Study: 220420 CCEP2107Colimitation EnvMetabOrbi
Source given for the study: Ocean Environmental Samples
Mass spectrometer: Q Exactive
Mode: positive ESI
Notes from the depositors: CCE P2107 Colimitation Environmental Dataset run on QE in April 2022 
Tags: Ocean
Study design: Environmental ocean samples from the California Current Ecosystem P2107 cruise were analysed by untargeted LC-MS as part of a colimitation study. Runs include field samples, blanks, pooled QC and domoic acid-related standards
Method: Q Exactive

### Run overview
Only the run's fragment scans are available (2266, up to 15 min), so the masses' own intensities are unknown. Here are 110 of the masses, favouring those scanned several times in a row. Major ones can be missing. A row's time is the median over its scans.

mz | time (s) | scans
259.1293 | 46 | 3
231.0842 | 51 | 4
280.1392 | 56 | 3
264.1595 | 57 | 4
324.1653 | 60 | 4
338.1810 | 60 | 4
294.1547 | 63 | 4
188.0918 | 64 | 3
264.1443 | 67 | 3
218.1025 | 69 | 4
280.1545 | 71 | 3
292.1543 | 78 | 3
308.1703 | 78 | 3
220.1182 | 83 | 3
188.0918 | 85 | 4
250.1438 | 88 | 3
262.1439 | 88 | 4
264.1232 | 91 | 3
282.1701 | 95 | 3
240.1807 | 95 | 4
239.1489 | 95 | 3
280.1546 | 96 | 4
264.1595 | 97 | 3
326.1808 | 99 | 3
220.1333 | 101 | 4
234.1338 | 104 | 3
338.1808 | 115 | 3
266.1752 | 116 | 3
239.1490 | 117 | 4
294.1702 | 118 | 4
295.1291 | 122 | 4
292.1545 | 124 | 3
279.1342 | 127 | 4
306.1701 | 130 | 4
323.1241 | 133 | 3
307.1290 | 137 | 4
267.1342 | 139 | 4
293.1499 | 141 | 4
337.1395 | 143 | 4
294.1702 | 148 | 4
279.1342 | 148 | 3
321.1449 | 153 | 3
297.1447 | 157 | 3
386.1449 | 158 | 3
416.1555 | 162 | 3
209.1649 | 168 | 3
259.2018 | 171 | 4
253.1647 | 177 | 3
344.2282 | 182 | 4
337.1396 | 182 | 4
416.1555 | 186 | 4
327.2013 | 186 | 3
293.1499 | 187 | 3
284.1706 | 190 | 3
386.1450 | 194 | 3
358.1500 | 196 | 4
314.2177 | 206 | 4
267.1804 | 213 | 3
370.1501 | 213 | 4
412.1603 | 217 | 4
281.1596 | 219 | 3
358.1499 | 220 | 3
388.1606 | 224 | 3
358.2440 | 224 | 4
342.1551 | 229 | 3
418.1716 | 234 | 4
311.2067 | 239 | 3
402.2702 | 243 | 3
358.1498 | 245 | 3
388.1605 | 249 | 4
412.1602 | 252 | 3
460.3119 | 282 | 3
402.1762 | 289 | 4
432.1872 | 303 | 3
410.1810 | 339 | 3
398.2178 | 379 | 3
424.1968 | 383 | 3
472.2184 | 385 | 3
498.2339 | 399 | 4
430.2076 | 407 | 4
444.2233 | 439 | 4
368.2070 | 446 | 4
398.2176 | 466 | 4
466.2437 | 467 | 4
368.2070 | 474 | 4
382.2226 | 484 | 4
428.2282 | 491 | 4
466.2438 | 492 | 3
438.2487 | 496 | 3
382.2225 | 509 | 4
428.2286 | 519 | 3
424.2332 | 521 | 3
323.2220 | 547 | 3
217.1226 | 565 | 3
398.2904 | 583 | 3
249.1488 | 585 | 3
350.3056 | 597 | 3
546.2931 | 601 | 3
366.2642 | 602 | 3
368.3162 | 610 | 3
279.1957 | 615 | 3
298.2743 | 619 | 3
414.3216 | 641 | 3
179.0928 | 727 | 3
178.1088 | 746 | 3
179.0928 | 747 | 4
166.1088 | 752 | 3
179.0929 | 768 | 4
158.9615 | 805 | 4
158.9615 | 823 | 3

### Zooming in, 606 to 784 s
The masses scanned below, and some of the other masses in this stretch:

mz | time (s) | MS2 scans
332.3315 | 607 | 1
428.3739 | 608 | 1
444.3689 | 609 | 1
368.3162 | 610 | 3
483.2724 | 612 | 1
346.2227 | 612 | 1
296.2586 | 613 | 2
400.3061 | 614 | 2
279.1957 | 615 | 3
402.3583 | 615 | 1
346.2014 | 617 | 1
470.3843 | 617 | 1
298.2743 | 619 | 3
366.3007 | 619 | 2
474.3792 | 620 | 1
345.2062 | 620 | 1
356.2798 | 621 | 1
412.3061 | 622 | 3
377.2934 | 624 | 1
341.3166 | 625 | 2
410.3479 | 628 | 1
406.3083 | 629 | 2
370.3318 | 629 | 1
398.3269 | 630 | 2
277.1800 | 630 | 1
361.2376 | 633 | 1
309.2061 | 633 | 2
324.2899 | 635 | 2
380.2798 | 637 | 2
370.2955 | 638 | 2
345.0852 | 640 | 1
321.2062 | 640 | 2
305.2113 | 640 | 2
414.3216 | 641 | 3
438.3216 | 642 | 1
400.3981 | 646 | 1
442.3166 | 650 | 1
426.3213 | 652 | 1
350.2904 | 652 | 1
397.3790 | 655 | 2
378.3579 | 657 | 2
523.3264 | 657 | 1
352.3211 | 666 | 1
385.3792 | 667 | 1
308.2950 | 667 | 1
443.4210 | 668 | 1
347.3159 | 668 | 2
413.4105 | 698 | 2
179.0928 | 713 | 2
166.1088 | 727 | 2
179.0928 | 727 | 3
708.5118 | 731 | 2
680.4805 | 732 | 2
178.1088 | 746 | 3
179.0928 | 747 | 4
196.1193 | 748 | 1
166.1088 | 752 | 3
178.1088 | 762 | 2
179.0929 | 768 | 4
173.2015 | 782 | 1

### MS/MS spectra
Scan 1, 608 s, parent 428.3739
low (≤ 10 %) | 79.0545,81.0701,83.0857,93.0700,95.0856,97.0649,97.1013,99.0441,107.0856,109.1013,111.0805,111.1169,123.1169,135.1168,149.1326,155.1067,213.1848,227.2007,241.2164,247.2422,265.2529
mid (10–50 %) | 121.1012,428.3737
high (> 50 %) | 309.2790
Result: The ion is C25H50NO4+. (p = 0.91).
Fragment ions: m/z 81.0701 C6H9+; m/z 83.0857 C6H11+; m/z 93.0700 C7H9+; m/z 95.0856 C7H11+; m/z 97.1013 C7H13+; m/z 99.0441 C5H7O2+; m/z 107.0856 C8H11+; m/z 109.1013 C8H13+; m/z 121.1012 C9H13+; m/z 135.1168 C10H15+; m/z 309.2790 C20H37O2+ (C5H13NO2 lost); m/z 428.3737 C25H50NO4+ precursor

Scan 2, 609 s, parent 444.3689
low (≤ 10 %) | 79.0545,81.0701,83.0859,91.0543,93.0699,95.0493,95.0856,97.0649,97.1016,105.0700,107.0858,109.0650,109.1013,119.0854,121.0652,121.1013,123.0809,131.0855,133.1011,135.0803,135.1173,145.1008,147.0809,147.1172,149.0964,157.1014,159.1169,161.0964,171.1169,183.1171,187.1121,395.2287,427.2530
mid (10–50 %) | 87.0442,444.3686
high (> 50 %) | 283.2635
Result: The ion is C25H50NO5+. (p = 0.97).
Fragment ions: m/z 81.0701 C6H9+; m/z 87.0442 C4H7O2+; m/z 95.0856 C7H11+; m/z 107.0858 C8H11+; m/z 121.1013 C9H13+; m/z 283.2635 C18H35O2+ (C7H15NO3 lost); m/z 444.3686 C25H50NO5+ precursor

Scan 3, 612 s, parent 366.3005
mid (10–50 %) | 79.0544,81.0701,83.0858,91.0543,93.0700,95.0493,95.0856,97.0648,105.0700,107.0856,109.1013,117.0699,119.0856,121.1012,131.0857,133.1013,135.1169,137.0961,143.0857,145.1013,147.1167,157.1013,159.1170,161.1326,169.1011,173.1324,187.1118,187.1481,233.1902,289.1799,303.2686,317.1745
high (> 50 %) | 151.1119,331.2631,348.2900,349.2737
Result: The ion is C22H40NO3+. (p = 0.99).
Fragment ions: m/z 79.0544 C6H7+; m/z 81.0701 C6H9+; m/z 83.0858 C6H11+; m/z 91.0543 C7H7+; m/z 93.0700 C7H9+; m/z 95.0493 C6H7O+; m/z 95.0856 C7H11+; m/z 97.0648 C6H9O+; m/z 105.0700 C8H9+; m/z 107.0856 C8H11+; m/z 109.1013 C8H13+; m/z 117.0699 C9H9+; m/z 119.0856 C9H11+; m/z 121.1012 C9H13+; m/z 131.0857 C10H11+; m/z 133.1013 C10H13+; m/z 135.1169 C10H15+; m/z 137.0961 C9H13O+; m/z 143.0857 C11H11+; m/z 145.1013 C11H13+; m/z 147.1167 C11H15+; m/z 151.1119 C10H15O+; m/z 157.1013 C12H13+; m/z 159.1170 C12H15+; m/z 161.1326 C12H17+; m/z 169.1011 C13H13+; m/z 173.1324 C13H17+; m/z 187.1118 C13H15O+; m/z 187.1481 C14H19+; m/z 233.1902 C16H25O+ (C6H15NO2 lost); m/z 303.2686 C21H35O+ (CH5NO2 lost); m/z 331.2631 C22H35O2+ (H2O + NH3 lost); m/z 348.2900 C22H38NO2+ (H2O lost); m/z 349.2737 C22H37O3+ (NH3 lost)

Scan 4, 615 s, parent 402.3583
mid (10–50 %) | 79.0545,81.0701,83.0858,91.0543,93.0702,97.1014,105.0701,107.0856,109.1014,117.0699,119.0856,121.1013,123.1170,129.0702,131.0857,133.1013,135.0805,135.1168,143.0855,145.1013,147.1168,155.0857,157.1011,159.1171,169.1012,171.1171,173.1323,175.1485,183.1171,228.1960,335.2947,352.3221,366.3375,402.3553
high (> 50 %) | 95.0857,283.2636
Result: Tentative composition C23H48NO4+. Another ion of the same compound would help confirm this. (p = 0.76).
Fragment ions: m/z 79.0545 C6H7+; m/z 81.0701 C6H9+; m/z 83.0858 C6H11+; m/z 91.0543 C7H7+; m/z 93.0702 C7H9+; m/z 95.0857 C7H11+; m/z 97.1014 C7H13+; m/z 105.0701 C8H9+; m/z 107.0856 C8H11+; m/z 109.1014 C8H13+; m/z 117.0699 C9H9+; m/z 119.0856 C9H11+; m/z 121.1013 C9H13+; m/z 123.1170 C9H15+; m/z 129.0702 C10H9+; m/z 131.0857 C10H11+; m/z 133.1013 C10H13+; m/z 135.0805 C9H11O+; m/z 135.1168 C10H15+; m/z 143.0855 C11H11+; m/z 145.1013 C11H13+; m/z 147.1168 C11H15+; m/z 157.1011 C12H13+; m/z 159.1171 C12H15+; m/z 171.1171 C13H15+; m/z 173.1323 C13H17+; m/z 175.1485 C13H19+; m/z 228.1960 C13H26NO2+ (C10H22O2 lost); m/z 283.2636 C18H35O2+ (C5H13NO2 lost); m/z 335.2947 C22H39O2+; m/z 352.3221 C22H42NO2+; m/z 366.3375 C23H44NO2+ (2 H2O lost); m/z 402.3553 C23H48NO4+ precursor

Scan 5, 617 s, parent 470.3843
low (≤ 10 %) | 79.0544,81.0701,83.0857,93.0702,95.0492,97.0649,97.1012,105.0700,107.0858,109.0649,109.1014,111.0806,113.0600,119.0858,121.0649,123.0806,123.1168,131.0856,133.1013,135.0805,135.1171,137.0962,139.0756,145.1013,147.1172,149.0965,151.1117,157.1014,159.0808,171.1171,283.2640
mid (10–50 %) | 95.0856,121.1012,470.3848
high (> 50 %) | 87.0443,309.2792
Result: The ion is C27H52NO5+. (p = 0.97).
Fragment ions: m/z 81.0701 C6H9+; m/z 83.0857 C6H11+; m/z 87.0443 C4H7O2+; m/z 93.0702 C7H9+; m/z 95.0856 C7H11+; m/z 97.1012 C7H13+; m/z 105.0700 C8H9+; m/z 107.0858 C8H11+; m/z 109.1014 C8H13+; m/z 113.0600 C6H9O2+; m/z 119.0858 C9H11+; m/z 121.1012 C9H13+; m/z 123.0806 C8H11O+; m/z 123.1168 C9H15+; m/z 133.1013 C10H13+; m/z 135.0805 C9H11O+; m/z 135.1171 C10H15+; m/z 157.1014 C12H13+; m/z 283.2640 C18H35O2+ (C9H17NO3 lost); m/z 309.2792 C20H37O2+ (C7H15NO3 lost); m/z 470.3848 C27H52NO5+ precursor

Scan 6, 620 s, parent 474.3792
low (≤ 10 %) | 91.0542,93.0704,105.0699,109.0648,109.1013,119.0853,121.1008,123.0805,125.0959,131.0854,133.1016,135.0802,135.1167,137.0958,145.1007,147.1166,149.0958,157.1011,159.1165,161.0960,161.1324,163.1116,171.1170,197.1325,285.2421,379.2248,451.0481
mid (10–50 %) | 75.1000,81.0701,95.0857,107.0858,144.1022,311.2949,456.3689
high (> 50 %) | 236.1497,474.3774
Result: LDGTS 16:0, C26H51NO6, [M+H]+; lyso-DGTS or lyso-DGTA betaine lipid by its class-specific fragments.
Fragment ions: m/z 81.0701 C6H9+; m/z 91.0542 C7H7+; m/z 93.0704 C7H9+; m/z 95.0857 C7H11+; m/z 105.0699 C8H9+; m/z 107.0858 C8H11+; m/z 109.0648 C7H9O+; m/z 109.1013 C8H13+; m/z 119.0853 C9H11+; m/z 121.1008 C9H13+; m/z 123.0805 C8H11O+; m/z 125.0959 C8H13O+; m/z 131.0854 C10H11+; m/z 133.1016 C10H13+; m/z 135.0802 C9H11O+; m/z 135.1167 C10H15+; m/z 137.0958 C9H13O+; m/z 144.1022 C7H14NO2+; m/z 145.1007 C11H13+; m/z 147.1166 C11H15+; m/z 149.0958 C10H13O+; m/z 157.1011 C12H13+; m/z 159.1165 C12H15+; m/z 161.0960 C11H13O+; m/z 161.1324 C12H17+; m/z 163.1116 C11H15O+; m/z 171.1170 C13H15+; m/z 197.1325 C15H17+; m/z 236.1497 C10H22NO5+; m/z 285.2421 C17H33O3+ (C9H19NO3 lost); m/z 311.2949 C20H39O2+ (C6H13NO4 lost); m/z 456.3689 C26H50NO5+ (H2O lost); m/z 474.3774 C26H52NO6+ precursor

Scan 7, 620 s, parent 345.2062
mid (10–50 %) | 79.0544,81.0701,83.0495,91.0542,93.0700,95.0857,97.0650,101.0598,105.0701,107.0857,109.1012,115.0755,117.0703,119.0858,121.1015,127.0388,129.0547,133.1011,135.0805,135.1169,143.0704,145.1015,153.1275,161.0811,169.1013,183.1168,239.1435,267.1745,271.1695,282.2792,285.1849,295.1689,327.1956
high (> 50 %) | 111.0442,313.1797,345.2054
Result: The ion is C21H29O4+. (p = 1.00).
Fragment ions: m/z 79.0544 C6H7+; m/z 81.0701 C6H9+; m/z 83.0495 C5H7O+; m/z 91.0542 C7H7+; m/z 93.0700 C7H9+; m/z 95.0857 C7H11+; m/z 97.0650 C6H9O+; m/z 101.0598 C5H9O2+; m/z 105.0701 C8H9+; m/z 107.0857 C8H11+; m/z 109.1012 C8H13+; m/z 111.0442 C6H7O2+; m/z 115.0755 C6H11O2+; m/z 117.0703 C9H9+; m/z 119.0858 C9H11+; m/z 121.1015 C9H13+; m/z 127.0388 C6H7O3+; m/z 129.0547 C6H9O3+; m/z 133.1011 C10H13+; m/z 135.0805 C9H11O+; m/z 135.1169 C10H15+; m/z 143.0704 C7H11O3+; m/z 145.1015 C11H13+; m/z 153.1275 C10H17O+ (C11H12O3 lost); m/z 161.0811 C7H13O4+ (C14H16 lost); m/z 169.1013 C13H13+ (C8H16O4 lost); m/z 183.1168 C14H15+ (C7H14O4 lost); m/z 239.1435 C17H19O+ (C4H10O3 lost); m/z 267.1745 C19H23O+ (C2H6O3 lost); m/z 271.1695 C18H23O2+ (C3H6O2 lost); m/z 285.1849 C19H25O2+ (C2H4O2 lost); m/z 295.1689 C20H23O2+; m/z 313.1797 C20H25O3+ (CH4O lost); m/z 327.1956 C21H27O3+ (H2O lost); m/z 345.2054 C21H29O4+ precursor

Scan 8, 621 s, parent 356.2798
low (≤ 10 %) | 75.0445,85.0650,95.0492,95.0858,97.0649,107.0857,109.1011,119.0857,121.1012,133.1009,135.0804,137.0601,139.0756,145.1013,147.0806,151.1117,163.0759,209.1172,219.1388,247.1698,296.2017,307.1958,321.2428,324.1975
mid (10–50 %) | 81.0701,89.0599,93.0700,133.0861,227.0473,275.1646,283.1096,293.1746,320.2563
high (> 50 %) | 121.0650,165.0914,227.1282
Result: Likely formula C20H34O4 ([M+NH4]+, ion C20H38NO4+). (p = 0.92). Class: Benzene and substituted derivatives.
Candidates for C20H34O4 [M+NH4]+, with the chance of each: CC(C)(C)CC(C)(C)c1ccc(OCCOCCOCCO)cc1, p=49%; other, p=51%
Fragment ions: m/z 75.0445 C3H7O2+; m/z 81.0701 C6H9+; m/z 85.0650 C5H9O+; m/z 93.0700 C7H9+; m/z 95.0492 C6H7O+; m/z 95.0858 C7H11+; m/z 97.0649 C6H9O+; m/z 107.0857 C8H11+; m/z 109.1011 C8H13+; m/z 119.0857 C9H11+; m/z 121.0650 C8H9O+; m/z 121.1012 C9H13+; m/z 133.1009 C10H13+; m/z 135.0804 C9H11O+; m/z 137.0601 C8H9O2+; m/z 139.0756 C8H11O2+; m/z 145.1013 C11H13+; m/z 147.0806 C10H11O+; m/z 151.1117 C10H15O+; m/z 163.0759 C10H11O2+; m/z 165.0914 C10H13O2+; m/z 227.1282 C12H19O4+ (C8H19N lost); m/z 321.2428 C20H33O3+ (H2O + NH3 lost)

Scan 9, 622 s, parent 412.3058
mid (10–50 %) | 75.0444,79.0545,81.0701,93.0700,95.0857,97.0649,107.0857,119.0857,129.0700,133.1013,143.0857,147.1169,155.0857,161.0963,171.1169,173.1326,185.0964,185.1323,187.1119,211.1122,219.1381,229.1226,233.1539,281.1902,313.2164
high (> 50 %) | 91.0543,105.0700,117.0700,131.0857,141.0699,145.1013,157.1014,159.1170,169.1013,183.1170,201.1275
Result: The ion is C23H42NO5+. (p = 0.91).
Fragment ions: m/z 75.0444 C3H7O2+; m/z 79.0545 C6H7+; m/z 81.0701 C6H9+; m/z 91.0543 C7H7+; m/z 93.0700 C7H9+; m/z 95.0857 C7H11+; m/z 97.0649 C6H9O+; m/z 105.0700 C8H9+; m/z 107.0857 C8H11+; m/z 117.0700 C9H9+; m/z 119.0857 C9H11+; m/z 129.0700 C10H9+; m/z 131.0857 C10H11+; m/z 133.1013 C10H13+; m/z 141.0699 C11H9+; m/z 143.0857 C11H11+; m/z 145.1013 C11H13+; m/z 147.1169 C11H15+; m/z 155.0857 C12H11+; m/z 157.1014 C12H13+; m/z 159.1170 C12H15+; m/z 161.0963 C11H13O+; m/z 169.1013 C13H13+; m/z 171.1169 C13H15+; m/z 173.1326 C13H17+; m/z 183.1170 C14H15+; m/z 185.0964 C13H13O+; m/z 185.1323 C14H17+; m/z 187.1119 C13H15O+; m/z 201.1275 C14H17O+; m/z 211.1122 C15H15O+; m/z 219.1381 C14H19O2+; m/z 281.1902 C20H25O+; m/z 313.2164 C21H29O2+

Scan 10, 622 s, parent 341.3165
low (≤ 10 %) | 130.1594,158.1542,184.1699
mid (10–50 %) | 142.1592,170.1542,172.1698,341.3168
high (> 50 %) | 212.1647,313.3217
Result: Likely formula C20H40N2O2 ([M+H]+, ion C20H41N2O2+). (p = 0.99).
Fragment ions: m/z 142.1592 C9H20N+ (C11H21NO2 lost); m/z 170.1542 C10H20NO+ (C10H21NO lost); m/z 172.1698 C10H22NO+ (C10H19NO lost); m/z 184.1699 C11H22NO+ (C9H19NO lost); m/z 212.1647 C12H22NO2+ (C8H19N lost); m/z 313.3217 C19H41N2O+ (CO lost); m/z 341.3168 C20H41N2O2+ precursor

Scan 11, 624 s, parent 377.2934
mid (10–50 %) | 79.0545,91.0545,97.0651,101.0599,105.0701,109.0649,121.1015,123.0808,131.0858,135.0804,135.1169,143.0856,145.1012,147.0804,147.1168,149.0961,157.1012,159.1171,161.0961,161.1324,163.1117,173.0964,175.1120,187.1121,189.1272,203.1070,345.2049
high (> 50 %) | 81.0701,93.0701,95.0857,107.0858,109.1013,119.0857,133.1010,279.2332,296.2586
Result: Low-mass fragments fit 163.1117 C11H15O+, 161.1324 C12H17+, 159.1171 C12H15+, 157.1012 C12H13+, 149.0961 C10H13O+, 147.1168 C11H15+, 145.1012 C11H13+, 143.0856 C11H11+, 135.1169 C10H15+, 135.0804 C9H11O+, 133.1010 C10H13+, 131.0858 C10H11+, 123.0808 C8H11O+, 121.1015 C9H13+, 119.0857 C9H11+, 109.1013 C8H13+, 109.0649 C7H9O+, 107.0858 C8H11+, 105.0701 C8H9+, 101.0599 C5H9O2+, 97.0651 C6H9O+, 95.0857 C7H11+, 93.0701 C7H9+, 91.0545 C7H7+, 81.0701 C6H9+, 79.0545 C6H7+. Commonly read as 91.0545 (benzyl or tropylium), though other structures fit.

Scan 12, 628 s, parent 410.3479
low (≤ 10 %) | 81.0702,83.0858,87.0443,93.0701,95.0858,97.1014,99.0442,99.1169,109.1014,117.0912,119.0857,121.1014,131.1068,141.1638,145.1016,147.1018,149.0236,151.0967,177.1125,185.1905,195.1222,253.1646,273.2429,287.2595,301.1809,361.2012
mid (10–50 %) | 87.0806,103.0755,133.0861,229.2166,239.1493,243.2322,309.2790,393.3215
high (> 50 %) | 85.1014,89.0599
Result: Likely formula C21H44O6 ([M+NH4]+, ion C21H48NO6+). (p = 0.95). Class: Organooxygen compounds.
Fragment ions: m/z 81.0702 C6H9+; m/z 83.0858 C6H11+; m/z 85.1014 C6H13+; m/z 87.0443 C4H7O2+; m/z 87.0806 C5H11O+; m/z 93.0701 C7H9+; m/z 95.0858 C7H11+; m/z 99.0442 C5H7O2+; m/z 99.1169 C7H15+; m/z 103.0755 C5H11O2+; m/z 117.0912 C6H13O2+; m/z 121.1014 C9H13+; m/z 131.1068 C7H15O2+; m/z 141.1638 C10H21+; m/z 151.0967 C6H15O4+; m/z 185.1905 C12H25O+; m/z 239.1493 C10H23O6+ (C11H25N lost); m/z 309.2790 C20H37O2+; m/z 393.3215 C21H45O6+ (NH3 lost)

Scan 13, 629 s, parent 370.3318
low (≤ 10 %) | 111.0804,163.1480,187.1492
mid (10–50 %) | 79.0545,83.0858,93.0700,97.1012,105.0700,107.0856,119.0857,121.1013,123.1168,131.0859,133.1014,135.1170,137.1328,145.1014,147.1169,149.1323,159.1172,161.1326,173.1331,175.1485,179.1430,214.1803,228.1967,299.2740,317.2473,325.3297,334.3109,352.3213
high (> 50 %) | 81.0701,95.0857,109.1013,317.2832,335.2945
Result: The ion is C22H44NO3+. (p = 1.00).
Fragment ions: m/z 79.0545 C6H7+; m/z 81.0701 C6H9+; m/z 83.0858 C6H11+; m/z 93.0700 C7H9+; m/z 95.0857 C7H11+; m/z 97.1012 C7H13+; m/z 105.0700 C8H9+; m/z 107.0856 C8H11+; m/z 109.1013 C8H13+; m/z 111.0804 C7H11O+; m/z 119.0857 C9H11+; m/z 121.1013 C9H13+; m/z 123.1168 C9H15+; m/z 131.0859 C10H11+; m/z 133.1014 C10H13+; m/z 135.1170 C10H15+; m/z 137.1328 C10H17+; m/z 145.1014 C11H13+; m/z 147.1169 C11H15+; m/z 149.1323 C11H17+; m/z 159.1172 C12H15+; m/z 161.1326 C12H17+; m/z 163.1480 C12H19+; m/z 173.1331 C13H17+; m/z 175.1485 C13H19+; m/z 179.1430 C12H19O+; m/z 187.1492 C14H19+; m/z 214.1803 C12H24NO2+ (C10H20O lost); m/z 228.1967 C13H26NO2+ (C9H18O lost); m/z 299.2740 C22H35+; m/z 334.3109 C22H40NO+ (2 H2O lost); m/z 335.2945 C22H39O2+ (H2O + NH3 lost); m/z 352.3213 C22H42NO2+ (H2O lost)

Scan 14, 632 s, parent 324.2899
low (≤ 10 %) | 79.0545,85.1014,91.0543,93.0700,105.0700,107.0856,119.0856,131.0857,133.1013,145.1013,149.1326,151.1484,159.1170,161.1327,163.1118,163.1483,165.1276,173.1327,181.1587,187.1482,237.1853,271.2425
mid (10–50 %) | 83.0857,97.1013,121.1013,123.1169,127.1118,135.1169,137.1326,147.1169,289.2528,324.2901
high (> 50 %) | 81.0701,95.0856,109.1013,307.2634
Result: The ion is C20H38NO2+. (p = 1.00).
Fragment ions: m/z 79.0545 C6H7+; m/z 81.0701 C6H9+; m/z 83.0857 C6H11+; m/z 91.0543 C7H7+; m/z 93.0700 C7H9+; m/z 95.0856 C7H11+; m/z 97.1013 C7H13+; m/z 105.0700 C8H9+; m/z 107.0856 C8H11+; m/z 109.1013 C8H13+; m/z 119.0856 C9H11+; m/z 121.1013 C9H13+; m/z 123.1169 C9H15+; m/z 127.1118 C8H15O+ (C12H23NO lost); m/z 131.0857 C10H11+; m/z 133.1013 C10H13+; m/z 135.1169 C10H15+ (C10H23NO2 lost); m/z 137.1326 C10H17+ (C10H21NO2 lost); m/z 145.1013 C11H13+; m/z 147.1169 C11H15+; m/z 149.1326 C11H17+ (C9H21NO2 lost); m/z 151.1484 C11H19+ (C9H19NO2 lost); m/z 161.1327 C12H17+; m/z 163.1483 C12H19+ (C8H19NO2 lost); m/z 165.1276 C11H17O+ (C9H21NO lost); m/z 173.1327 C13H17+; m/z 181.1587 C12H21O+ (C8H17NO lost); m/z 237.1853 C15H25O2+ (C5H13N lost); m/z 271.2425 C20H31+ (2 H2O + NH3 lost); m/z 289.2528 C20H33O+ (H2O + NH3 lost); m/z 307.2634 C20H35O2+ (NH3 lost); m/z 324.2901 C20H38NO2+ precursor

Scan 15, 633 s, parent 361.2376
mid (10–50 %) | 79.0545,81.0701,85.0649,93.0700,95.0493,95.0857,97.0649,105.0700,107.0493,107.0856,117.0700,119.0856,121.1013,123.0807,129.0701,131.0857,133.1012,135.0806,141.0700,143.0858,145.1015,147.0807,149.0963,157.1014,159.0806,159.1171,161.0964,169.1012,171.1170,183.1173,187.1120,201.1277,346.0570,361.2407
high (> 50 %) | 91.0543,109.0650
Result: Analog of Canrenoic acid (CC12CCC(=O)C=C1C=CC1C2CCC2(C)C1CCC2(O)CCC(=O)O); mass difference +2.0157, +H2. That gives C22H32O4 ([M+H]+). Treat the relationship as a lead only.
Fragment ions: m/z 79.0545 C6H7+; m/z 81.0701 C6H9+; m/z 85.0649 C5H9O+; m/z 91.0543 C7H7+; m/z 93.0700 C7H9+; m/z 95.0493 C6H7O+; m/z 95.0857 C7H11+; m/z 97.0649 C6H9O+; m/z 105.0700 C8H9+; m/z 107.0493 C7H7O+; m/z 107.0856 C8H11+; m/z 109.0650 C7H9O+; m/z 117.0700 C9H9+; m/z 119.0856 C9H11+; m/z 121.1013 C9H13+; m/z 123.0807 C8H11O+; m/z 129.0701 C10H9+; m/z 131.0857 C10H11+; m/z 133.1012 C10H13+; m/z 135.0806 C9H11O+; m/z 141.0700 C11H9+; m/z 143.0858 C11H11+; m/z 145.1015 C11H13+; m/z 147.0807 C10H11O+; m/z 149.0963 C10H13O+; m/z 157.1014 C12H13+; m/z 159.0806 C11H11O+; m/z 159.1171 C12H15+; m/z 161.0964 C11H13O+; m/z 169.1012 C13H13+ (C9H20O4 lost); m/z 171.1170 C13H15+ (C9H18O4 lost); m/z 183.1173 C14H15+ (C8H18O4 lost); m/z 187.1120 C13H15O+ (C9H18O3 lost); m/z 361.2407 C22H33O4+ precursor

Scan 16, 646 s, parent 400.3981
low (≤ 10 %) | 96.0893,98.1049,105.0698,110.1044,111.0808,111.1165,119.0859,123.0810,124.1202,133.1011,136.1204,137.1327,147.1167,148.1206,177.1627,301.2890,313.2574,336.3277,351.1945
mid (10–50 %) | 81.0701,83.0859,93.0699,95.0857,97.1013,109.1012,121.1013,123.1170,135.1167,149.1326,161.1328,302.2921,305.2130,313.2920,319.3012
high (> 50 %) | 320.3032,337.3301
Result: Low-mass fragments fit 161.1328 C12H17+, 149.1326 C11H17+, 147.1167 C11H15+, 137.1327 C10H17+, 135.1167 C10H15+, 133.1011 C10H13+, 123.1170 C9H15+, 123.0810 C8H11O+, 121.1013 C9H13+, 119.0859 C9H11+, 111.1165 C8H15+, 111.0808 C7H11O+, 109.1012 C8H13+, 105.0698 C8H9+, 97.1013 C7H13+, 95.0857 C7H11+, 93.0699 C7H9+, 83.0859 C6H11+, 81.0701 C6H9+.

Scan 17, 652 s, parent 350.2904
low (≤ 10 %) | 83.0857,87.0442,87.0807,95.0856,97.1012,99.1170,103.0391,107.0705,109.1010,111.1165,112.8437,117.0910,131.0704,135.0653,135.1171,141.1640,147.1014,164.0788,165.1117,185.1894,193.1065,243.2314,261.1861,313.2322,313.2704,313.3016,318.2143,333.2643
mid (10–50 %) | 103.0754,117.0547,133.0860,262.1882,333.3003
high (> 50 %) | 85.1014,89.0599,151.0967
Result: Likely formula C18H36O5 ([M+NH4]+, ion C18H40NO5+). (p = 0.95).
Fragment ions: m/z 85.1014 C6H13+; m/z 87.0807 C5H11O+; m/z 97.1012 C7H13+; m/z 99.1170 C7H15+; m/z 103.0754 C5H11O2+; m/z 107.0705 C4H11O3+; m/z 117.0547 C5H9O3+; m/z 117.0910 C6H13O2+; m/z 131.0704 C6H11O3+; m/z 141.1640 C10H21+; m/z 151.0967 C6H15O4+ (C12H25NO lost); m/z 243.2314 C15H31O2+ (C3H9NO3 lost); m/z 333.2643 C18H37O5+ (NH3 lost)

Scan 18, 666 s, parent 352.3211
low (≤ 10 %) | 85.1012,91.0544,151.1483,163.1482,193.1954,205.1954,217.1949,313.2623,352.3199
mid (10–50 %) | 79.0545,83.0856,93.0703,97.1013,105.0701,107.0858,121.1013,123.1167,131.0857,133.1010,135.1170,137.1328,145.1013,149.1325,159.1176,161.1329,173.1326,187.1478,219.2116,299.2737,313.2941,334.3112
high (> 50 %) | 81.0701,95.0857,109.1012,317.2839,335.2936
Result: The ion is C22H42NO2+. (p = 1.00).
Fragment ions: m/z 79.0545 C6H7+; m/z 81.0701 C6H9+; m/z 83.0856 C6H11+; m/z 85.1012 C6H13+; m/z 91.0544 C7H7+; m/z 93.0703 C7H9+; m/z 95.0857 C7H11+; m/z 97.1013 C7H13+; m/z 105.0701 C8H9+; m/z 107.0858 C8H11+; m/z 109.1012 C8H13+; m/z 121.1013 C9H13+; m/z 123.1167 C9H15+; m/z 131.0857 C10H11+; m/z 133.1010 C10H13+; m/z 135.1170 C10H15+; m/z 137.1328 C10H17+; m/z 145.1013 C11H13+; m/z 149.1325 C11H17+; m/z 151.1483 C11H19+; m/z 159.1176 C12H15+; m/z 161.1329 C12H17+; m/z 163.1482 C12H19+ (C10H23NO2 lost); m/z 173.1326 C13H17+; m/z 187.1478 C14H19+; m/z 193.1954 C14H25+ (C8H17NO2 lost); m/z 205.1954 C15H25+ (C7H17NO2 lost); m/z 219.2116 C16H27+ (C6H15NO2 lost); m/z 299.2737 C22H35+ (2 H2O + NH3 lost); m/z 317.2839 C22H37O+ (H2O + NH3 lost); m/z 334.3112 C22H40NO+ (H2O lost); m/z 352.3199 C22H42NO2+ precursor

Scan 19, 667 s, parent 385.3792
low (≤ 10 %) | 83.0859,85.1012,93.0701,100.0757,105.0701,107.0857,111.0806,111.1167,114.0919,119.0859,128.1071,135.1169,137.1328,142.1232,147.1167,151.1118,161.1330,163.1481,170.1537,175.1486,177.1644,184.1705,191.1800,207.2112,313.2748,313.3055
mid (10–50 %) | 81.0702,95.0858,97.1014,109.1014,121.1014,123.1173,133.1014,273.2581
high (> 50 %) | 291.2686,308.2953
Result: Tentative formulas, best first: C23H49N2O2+ 0.53. The first would be C23H48N2O2 as [M+H]+. Under C23H49N2O2+: fragment formulas: 308.2953 C20H38NO+, 207.2112 C15H27+, 177.1644 C13H21+, 175.1486 C13H19+, 163.1481 C12H19+, 161.1330 C12H17+, 147.1167 C11H15+, 137.1328 C10H17+, 135.1169 C10H15+, 133.1014 C10H13+, 128.1071 C7H14NO+, 123.1173 C9H15+, 121.1014 C9H13+, 119.0859 C9H11+, 111.1167 C8H15+, 111.0806 C7H11O+, 109.1014 C8H13+, 107.0857 C8H11+, 105.0701 C8H9+, 100.0757 C5H10NO+, 97.1014 C7H13+, 95.0858 C7H11+, 93.0701 C7H9+, 83.0859 C6H11+, 81.0702 C6H9+.

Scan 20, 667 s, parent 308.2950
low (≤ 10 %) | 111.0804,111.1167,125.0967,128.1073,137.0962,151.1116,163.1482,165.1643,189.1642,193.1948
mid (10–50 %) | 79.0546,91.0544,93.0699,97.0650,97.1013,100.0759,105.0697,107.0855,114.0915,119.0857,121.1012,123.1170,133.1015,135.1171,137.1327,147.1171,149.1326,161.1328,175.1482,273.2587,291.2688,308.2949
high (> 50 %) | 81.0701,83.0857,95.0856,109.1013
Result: The ion is C20H38NO+. (p = 1.00).
Fragment ions: m/z 79.0546 C6H7+; m/z 81.0701 C6H9+; m/z 83.0857 C6H11+; m/z 91.0544 C7H7+; m/z 93.0699 C7H9+; m/z 95.0856 C7H11+; m/z 97.0650 C6H9O+; m/z 97.1013 C7H13+; m/z 100.0759 C5H10NO+; m/z 105.0697 C8H9+; m/z 107.0855 C8H11+; m/z 109.1013 C8H13+ (C12H25NO lost); m/z 111.0804 C7H11O+ (C13H27N lost); m/z 111.1167 C8H15+ (C12H23NO lost); m/z 114.0915 C6H12NO+ (C14H26 lost); m/z 119.0857 C9H11+; m/z 121.1012 C9H13+ (C11H25NO lost); m/z 123.1170 C9H15+ (C11H23NO lost); m/z 125.0967 C8H13O+ (C12H25N lost); m/z 128.1073 C7H14NO+ (C13H24 lost); m/z 133.1015 C10H13+; m/z 135.1171 C10H15+ (C10H23NO lost); m/z 137.0962 C9H13O+ (C11H25N lost); m/z 137.1327 C10H17+ (C10H21NO lost); m/z 147.1171 C11H15+; m/z 149.1326 C11H17+ (C9H21NO lost); m/z 151.1116 C10H15O+ (C10H23N lost); m/z 161.1328 C12H17+; m/z 163.1482 C12H19+ (C8H19NO lost); m/z 165.1643 C12H21+ (C8H17NO lost); m/z 193.1948 C14H25+ (C6H13NO lost); m/z 273.2587 C20H33+ (H2O + NH3 lost); m/z 291.2688 C20H35O+ (NH3 lost); m/z 308.2949 C20H38NO+ precursor

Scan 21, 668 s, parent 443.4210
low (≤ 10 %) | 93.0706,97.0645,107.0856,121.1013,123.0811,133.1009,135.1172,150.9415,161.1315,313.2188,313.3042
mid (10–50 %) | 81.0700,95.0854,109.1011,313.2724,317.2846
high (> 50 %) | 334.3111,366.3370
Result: Low-mass fragments fit 135.1172 C10H15+, 133.1009 C10H13+, 121.1013 C9H13+, 109.1011 C8H13+, 107.0856 C8H11+, 95.0854 C7H11+, 81.0700 C6H9+. Tentative formulas, best first: C26H55N2O3+ 0.46.

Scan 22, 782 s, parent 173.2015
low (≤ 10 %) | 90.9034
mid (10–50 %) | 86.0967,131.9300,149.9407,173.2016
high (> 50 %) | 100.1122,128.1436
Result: Likely formula C10H24N2 ([M+H]+, ion C10H25N2+). (p = 0.99). Class: Organonitrogen compounds.
Fragment ions: m/z 86.0967 C5H12N+ (C5H13N lost); m/z 100.1122 C6H14N+ (C4H11N lost); m/z 128.1436 C8H18N+ (C2H7N lost); m/z 173.2016 C10H25N2+ precursor

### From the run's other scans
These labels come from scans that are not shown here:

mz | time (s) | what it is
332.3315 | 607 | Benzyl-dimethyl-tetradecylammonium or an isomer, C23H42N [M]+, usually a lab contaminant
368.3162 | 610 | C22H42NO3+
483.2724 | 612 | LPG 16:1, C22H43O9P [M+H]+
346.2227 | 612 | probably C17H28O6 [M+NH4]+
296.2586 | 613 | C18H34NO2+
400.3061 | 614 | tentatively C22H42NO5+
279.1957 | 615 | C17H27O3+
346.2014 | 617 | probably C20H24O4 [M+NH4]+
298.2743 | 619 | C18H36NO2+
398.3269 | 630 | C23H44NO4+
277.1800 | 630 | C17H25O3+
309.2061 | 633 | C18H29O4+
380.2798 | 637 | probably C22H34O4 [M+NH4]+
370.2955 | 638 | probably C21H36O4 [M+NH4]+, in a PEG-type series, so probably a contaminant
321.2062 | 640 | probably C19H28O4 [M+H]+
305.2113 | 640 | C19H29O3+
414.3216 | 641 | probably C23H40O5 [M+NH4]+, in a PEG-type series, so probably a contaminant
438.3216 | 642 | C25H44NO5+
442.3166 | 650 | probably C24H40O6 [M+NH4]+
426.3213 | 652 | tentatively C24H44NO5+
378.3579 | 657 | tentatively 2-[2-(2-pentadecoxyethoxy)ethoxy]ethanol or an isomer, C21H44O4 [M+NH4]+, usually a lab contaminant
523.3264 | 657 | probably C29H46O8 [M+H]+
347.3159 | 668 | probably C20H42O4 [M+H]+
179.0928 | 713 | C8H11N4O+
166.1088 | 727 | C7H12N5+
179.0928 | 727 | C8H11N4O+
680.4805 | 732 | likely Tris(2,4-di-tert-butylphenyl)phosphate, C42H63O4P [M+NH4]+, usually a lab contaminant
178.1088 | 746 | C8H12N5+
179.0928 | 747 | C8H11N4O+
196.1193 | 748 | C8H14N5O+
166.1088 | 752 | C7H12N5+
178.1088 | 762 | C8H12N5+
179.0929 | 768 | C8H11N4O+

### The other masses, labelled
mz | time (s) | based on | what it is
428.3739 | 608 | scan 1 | C25H50NO4+
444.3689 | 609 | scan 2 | C25H50NO5+
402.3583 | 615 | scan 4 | tentatively C23H48NO4+
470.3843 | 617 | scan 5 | C27H52NO5+
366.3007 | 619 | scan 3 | C22H40NO3+
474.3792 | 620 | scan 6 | LDGTS 16:0, C26H51NO6 [M+H]+
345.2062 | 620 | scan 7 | C21H29O4+
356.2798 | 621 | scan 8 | probably C20H34O4 [M+NH4]+
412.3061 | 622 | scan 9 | C23H42NO5+
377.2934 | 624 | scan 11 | unassigned
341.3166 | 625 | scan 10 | probably C20H40N2O2 [M+H]+
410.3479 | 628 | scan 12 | probably C21H44O6 [M+NH4]+
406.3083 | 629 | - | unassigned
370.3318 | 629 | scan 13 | C22H44NO3+
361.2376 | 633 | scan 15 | probably C22H32O4 [M+H]+
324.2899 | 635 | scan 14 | C20H38NO2+
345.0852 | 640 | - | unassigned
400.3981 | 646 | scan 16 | unassigned
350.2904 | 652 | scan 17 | probably C18H36O5 [M+NH4]+
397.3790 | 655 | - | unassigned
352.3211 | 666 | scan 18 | C22H42NO2+
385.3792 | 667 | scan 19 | unassigned
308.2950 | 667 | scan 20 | C20H38NO+
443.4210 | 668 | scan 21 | unassigned
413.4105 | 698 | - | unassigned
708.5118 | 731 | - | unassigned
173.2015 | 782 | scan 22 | probably C10H24N2 [M+H]+